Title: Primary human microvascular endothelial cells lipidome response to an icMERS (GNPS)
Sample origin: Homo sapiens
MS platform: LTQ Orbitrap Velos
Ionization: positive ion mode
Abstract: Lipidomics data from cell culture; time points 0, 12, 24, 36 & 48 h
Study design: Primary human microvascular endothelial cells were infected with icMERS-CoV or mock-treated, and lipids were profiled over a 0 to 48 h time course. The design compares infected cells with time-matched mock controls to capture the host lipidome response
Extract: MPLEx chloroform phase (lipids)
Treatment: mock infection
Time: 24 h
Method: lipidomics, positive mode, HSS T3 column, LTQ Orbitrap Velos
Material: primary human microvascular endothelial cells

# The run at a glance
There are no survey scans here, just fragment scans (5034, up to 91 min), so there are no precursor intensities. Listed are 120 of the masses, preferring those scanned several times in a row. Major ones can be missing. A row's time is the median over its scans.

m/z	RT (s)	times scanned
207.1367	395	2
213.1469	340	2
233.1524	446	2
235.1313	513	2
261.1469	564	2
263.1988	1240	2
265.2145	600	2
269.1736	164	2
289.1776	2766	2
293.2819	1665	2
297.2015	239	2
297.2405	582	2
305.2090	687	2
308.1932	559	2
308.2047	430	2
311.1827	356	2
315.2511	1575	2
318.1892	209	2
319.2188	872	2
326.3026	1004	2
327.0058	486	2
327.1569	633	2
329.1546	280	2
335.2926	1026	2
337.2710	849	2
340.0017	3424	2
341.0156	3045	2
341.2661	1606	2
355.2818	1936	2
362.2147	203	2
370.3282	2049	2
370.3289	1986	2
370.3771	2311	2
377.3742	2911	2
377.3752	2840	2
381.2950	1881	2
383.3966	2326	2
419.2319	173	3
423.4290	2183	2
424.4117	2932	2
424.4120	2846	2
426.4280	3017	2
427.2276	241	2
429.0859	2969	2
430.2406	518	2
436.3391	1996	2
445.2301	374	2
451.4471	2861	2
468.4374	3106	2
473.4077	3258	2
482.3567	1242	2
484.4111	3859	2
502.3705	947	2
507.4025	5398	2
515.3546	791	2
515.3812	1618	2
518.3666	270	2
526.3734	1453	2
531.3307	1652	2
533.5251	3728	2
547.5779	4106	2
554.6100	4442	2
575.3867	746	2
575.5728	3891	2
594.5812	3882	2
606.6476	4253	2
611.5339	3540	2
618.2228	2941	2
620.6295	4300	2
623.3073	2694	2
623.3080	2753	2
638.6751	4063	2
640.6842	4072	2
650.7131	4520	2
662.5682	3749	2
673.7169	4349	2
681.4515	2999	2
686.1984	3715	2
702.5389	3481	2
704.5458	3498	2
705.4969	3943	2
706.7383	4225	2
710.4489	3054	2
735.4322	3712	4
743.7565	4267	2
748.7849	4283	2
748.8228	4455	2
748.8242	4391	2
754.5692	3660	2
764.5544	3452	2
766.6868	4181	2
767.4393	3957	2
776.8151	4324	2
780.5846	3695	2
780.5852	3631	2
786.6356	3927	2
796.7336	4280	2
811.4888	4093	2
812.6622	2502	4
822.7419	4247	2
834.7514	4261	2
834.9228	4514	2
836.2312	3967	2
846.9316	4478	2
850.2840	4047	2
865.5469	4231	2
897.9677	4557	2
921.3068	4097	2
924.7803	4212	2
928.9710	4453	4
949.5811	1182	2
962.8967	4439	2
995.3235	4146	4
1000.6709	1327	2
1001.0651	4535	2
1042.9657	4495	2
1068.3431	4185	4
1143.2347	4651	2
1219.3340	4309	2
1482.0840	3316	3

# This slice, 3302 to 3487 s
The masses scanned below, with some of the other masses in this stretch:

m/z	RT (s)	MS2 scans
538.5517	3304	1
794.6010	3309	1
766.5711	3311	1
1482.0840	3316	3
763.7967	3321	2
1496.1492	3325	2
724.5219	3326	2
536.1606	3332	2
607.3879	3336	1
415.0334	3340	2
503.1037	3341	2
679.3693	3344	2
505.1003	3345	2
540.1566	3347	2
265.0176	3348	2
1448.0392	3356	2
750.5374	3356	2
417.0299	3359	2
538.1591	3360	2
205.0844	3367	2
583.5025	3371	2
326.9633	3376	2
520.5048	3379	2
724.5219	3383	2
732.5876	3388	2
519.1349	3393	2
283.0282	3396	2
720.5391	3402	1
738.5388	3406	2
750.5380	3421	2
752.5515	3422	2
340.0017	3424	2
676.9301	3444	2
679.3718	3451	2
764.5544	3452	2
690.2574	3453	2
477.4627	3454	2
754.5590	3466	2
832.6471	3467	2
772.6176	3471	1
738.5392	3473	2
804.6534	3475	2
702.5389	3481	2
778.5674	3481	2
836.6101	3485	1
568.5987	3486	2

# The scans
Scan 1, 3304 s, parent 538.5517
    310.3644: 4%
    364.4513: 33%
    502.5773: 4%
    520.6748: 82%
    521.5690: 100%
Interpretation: Ion formula probably C35H72NO2+.

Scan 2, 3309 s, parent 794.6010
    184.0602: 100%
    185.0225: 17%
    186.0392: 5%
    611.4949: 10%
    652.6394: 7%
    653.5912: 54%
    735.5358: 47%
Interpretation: A weak lead: PC 38:3, C46H86NO8P, [M+H-H2O]+. This scan alone may not settle the call.
Peak assignments: 611.4949 C33H72O7P+ loss of C13H13N | 184.0602 C8H10NO4+

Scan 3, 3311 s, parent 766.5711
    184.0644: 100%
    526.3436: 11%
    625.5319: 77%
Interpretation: Likely the lipid PC 36:3 (C44H82NO8P, [M+H-H2O]+). This scan alone may not settle the call.

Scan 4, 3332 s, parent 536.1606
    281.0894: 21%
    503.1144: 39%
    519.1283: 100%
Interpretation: Likely siloxane background ion. This scan alone may not settle the call.

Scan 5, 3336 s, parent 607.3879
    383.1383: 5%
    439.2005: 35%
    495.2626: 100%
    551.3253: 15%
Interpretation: Ion C38H56O4P+, likely [M+H]+ of C38H55O4P; structure open. Likely class: Organic phosphoric acids and derivatives.
Peak assignments: 551.3253 C34H48O4P+ loss of C4H8 | 495.2626 C30H40O4P+ loss of C8H16 | 439.2005 C26H32O4P+ loss of C12H24 | 383.1383 C22H24O4P+
Possible structures for C38H55O4P [M+H]+ (probability): CC(C)(C)c1ccc(OP(=O)(Oc2ccc(C(C)(C)C)cc2C(C)(C)C)Oc2ccc(C(C)(C)C)cc2C(C)(C)C)cc1 (in silico) 0.16 | (2-tert-butylphenyl) bis(2,4-ditert-butylphenyl) phosphate, CC(C)(C)c1ccc(OP(=O)(Oc2ccccc2C(C)(C)C)Oc2ccc(C(C)(C)C)cc2C(C)(C)C)c(C(C)(C)C)c1 0.04 | something else 0.80

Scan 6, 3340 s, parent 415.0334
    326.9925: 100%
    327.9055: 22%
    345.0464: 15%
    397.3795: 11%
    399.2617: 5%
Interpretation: Likely inorganic or metal-containing ion. This scan alone may not settle the call.

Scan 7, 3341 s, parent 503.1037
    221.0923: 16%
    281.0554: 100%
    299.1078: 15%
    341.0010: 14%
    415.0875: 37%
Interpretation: Likely siloxane background ion. This scan alone may not settle the call.

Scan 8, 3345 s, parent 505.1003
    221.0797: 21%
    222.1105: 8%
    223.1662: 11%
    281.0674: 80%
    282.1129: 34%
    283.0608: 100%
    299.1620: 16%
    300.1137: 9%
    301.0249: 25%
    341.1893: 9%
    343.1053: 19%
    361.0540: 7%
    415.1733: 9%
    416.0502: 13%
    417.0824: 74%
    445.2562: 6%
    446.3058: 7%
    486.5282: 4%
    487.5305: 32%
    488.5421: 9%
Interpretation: Likely siloxane background ion. This scan alone may not settle the call.

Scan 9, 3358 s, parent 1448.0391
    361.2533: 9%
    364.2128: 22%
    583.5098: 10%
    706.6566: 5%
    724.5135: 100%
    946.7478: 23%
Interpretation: Ion formula probably C82H149N2O14P2+. This ion alone may not settle the call. Much of the strong signal is not assigned to this ion.

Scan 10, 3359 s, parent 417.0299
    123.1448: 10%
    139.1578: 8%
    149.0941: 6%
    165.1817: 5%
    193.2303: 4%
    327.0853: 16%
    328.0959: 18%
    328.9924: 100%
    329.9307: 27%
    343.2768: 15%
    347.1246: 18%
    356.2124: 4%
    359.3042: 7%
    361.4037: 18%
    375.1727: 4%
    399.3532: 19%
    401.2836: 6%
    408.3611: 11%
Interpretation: Likely inorganic or metal-containing ion. This scan alone may not settle the call.

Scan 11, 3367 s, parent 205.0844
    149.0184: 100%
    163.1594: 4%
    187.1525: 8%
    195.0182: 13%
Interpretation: Ion C12H13O3+, likely [M+H]+ of C12H12O3; structure open. Much of the strong signal is not assigned to this ion.

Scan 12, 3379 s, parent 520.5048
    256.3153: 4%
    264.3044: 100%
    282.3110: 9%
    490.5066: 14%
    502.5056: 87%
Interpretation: Composition C34H66NO2+; not identified further. This scan alone may not settle the call. Much of the strong signal is not assigned to this ion.

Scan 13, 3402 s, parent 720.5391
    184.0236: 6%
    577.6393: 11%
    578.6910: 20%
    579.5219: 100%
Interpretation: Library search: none. Ranked ion formulas (unconfirmed): C39H80NO6P2+ 0.08. Neutral losses: C2H8NO4P to 579.5219.

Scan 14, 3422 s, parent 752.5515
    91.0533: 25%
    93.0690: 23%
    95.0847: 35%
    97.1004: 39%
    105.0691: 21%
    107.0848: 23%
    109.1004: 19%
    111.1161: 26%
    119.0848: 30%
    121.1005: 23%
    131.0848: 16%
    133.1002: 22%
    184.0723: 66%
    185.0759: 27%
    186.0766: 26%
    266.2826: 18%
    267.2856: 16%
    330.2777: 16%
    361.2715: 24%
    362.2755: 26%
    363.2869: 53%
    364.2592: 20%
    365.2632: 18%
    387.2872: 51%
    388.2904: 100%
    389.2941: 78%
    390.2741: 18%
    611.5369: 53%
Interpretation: Level 4: C43H79NO7P+.
Peak assignments: 611.5369 C41H71O3+ loss of C2H8NO4P | 390.2741 C20H41NO4P+ | 387.2872 C25H39O3+ | 364.2592 C18H39NO4P+ | 363.2869 C23H39O3+ | 361.2715 C23H37O3+ | 330.2777 C22H36NO+ | 266.2826 C18H36N+ | 184.0723 C5H15NO4P+ | 133.1002 C10H13+ | 131.0848 C10H11+ | 121.1005 C9H13+ | 119.0848 C9H11+ | 111.1161 C8H15+ | 109.1004 C8H13+ | 107.0848 C8H11+ | 105.0691 C8H9+ | 97.1004 C7H13+ | 95.0847 C7H11+ | 93.0690 C7H9+ | 91.0533 C7H7+

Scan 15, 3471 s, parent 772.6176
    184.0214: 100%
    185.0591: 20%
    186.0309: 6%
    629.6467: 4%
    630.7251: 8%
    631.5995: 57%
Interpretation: Ion formula probably C44H87NO7P+. This scan alone may not settle the call. Much of the strong signal is not assigned to this ion.

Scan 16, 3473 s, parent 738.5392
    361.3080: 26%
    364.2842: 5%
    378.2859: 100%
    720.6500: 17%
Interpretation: Composition C42H77NO7P+; not identified further. Likely class: Glycerophospholipids. This scan alone may not settle the call.
Peak assignments: 361.3080 C24H41O2+

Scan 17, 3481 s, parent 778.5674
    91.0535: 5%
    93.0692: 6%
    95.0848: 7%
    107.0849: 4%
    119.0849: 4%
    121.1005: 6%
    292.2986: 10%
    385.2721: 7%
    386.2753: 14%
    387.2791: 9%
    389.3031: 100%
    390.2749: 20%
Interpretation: Composition C45H81NO7P+; not identified further. Likely class: Glycerophospholipids.
Peak assignments: 390.2749 C20H41NO4P+ | 389.3031 C25H41O3+ | 385.2721 C25H37O3+ | 292.2986 C20H38N+ | 121.1005 C9H13+ | 119.0849 C9H11+ | 107.0849 C8H11+ | 95.0848 C7H11+ | 93.0692 C7H9+ | 91.0535 C7H7+

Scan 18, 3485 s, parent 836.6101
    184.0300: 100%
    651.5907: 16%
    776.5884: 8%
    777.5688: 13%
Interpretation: Ion C48H87NO8P+, likely [M+H]+ of C48H86NO8P; structure open. Likely class: Glycerophospholipids.
Peak assignments: 776.5884 C46H83NO6P+ loss of C2H4O2

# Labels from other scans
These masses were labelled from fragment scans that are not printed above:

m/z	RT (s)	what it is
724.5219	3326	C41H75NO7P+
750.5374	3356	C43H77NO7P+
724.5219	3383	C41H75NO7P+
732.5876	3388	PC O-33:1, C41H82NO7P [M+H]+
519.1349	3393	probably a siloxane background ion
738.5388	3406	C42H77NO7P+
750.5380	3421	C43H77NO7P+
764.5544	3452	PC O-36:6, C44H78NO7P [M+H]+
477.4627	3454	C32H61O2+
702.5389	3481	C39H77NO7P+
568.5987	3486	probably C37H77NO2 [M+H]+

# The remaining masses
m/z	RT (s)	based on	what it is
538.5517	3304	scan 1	tentatively C35H72NO2+
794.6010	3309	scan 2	tentatively PC 38:3, C46H86NO8P [M+H-H2O]+
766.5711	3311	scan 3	likely PC 36:3, C44H82NO8P [M+H-H2O]+
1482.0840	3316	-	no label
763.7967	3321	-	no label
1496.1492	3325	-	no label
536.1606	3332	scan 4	probably a siloxane background ion
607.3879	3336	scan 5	probably C38H55O4P [M+H]+
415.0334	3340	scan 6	probably an inorganic or metal-containing ion
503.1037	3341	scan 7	probably a siloxane background ion
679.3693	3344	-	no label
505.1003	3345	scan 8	probably a siloxane background ion
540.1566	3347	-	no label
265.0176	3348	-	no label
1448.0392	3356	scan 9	tentatively C82H149N2O14P2+ (the spectrum may be mixed)
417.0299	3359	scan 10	probably an inorganic or metal-containing ion
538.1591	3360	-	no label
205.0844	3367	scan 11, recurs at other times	probably C12H12O3 [M+H]+ (the spectrum may be mixed) (perhaps background, or a peak's tail)
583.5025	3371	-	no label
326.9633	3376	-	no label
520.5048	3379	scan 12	probably C34H66NO2+ (the spectrum may be mixed)
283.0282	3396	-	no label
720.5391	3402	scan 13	no label
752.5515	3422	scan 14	C43H79NO7P+
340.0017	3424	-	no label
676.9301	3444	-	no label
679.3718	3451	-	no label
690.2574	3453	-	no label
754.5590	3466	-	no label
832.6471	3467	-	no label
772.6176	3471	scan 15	tentatively C44H87NO7P+ (the spectrum may be mixed)
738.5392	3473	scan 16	probably C42H77NO7P+
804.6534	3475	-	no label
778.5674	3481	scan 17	C45H81NO7P+
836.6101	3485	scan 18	probably C48H86NO8P [M+H]+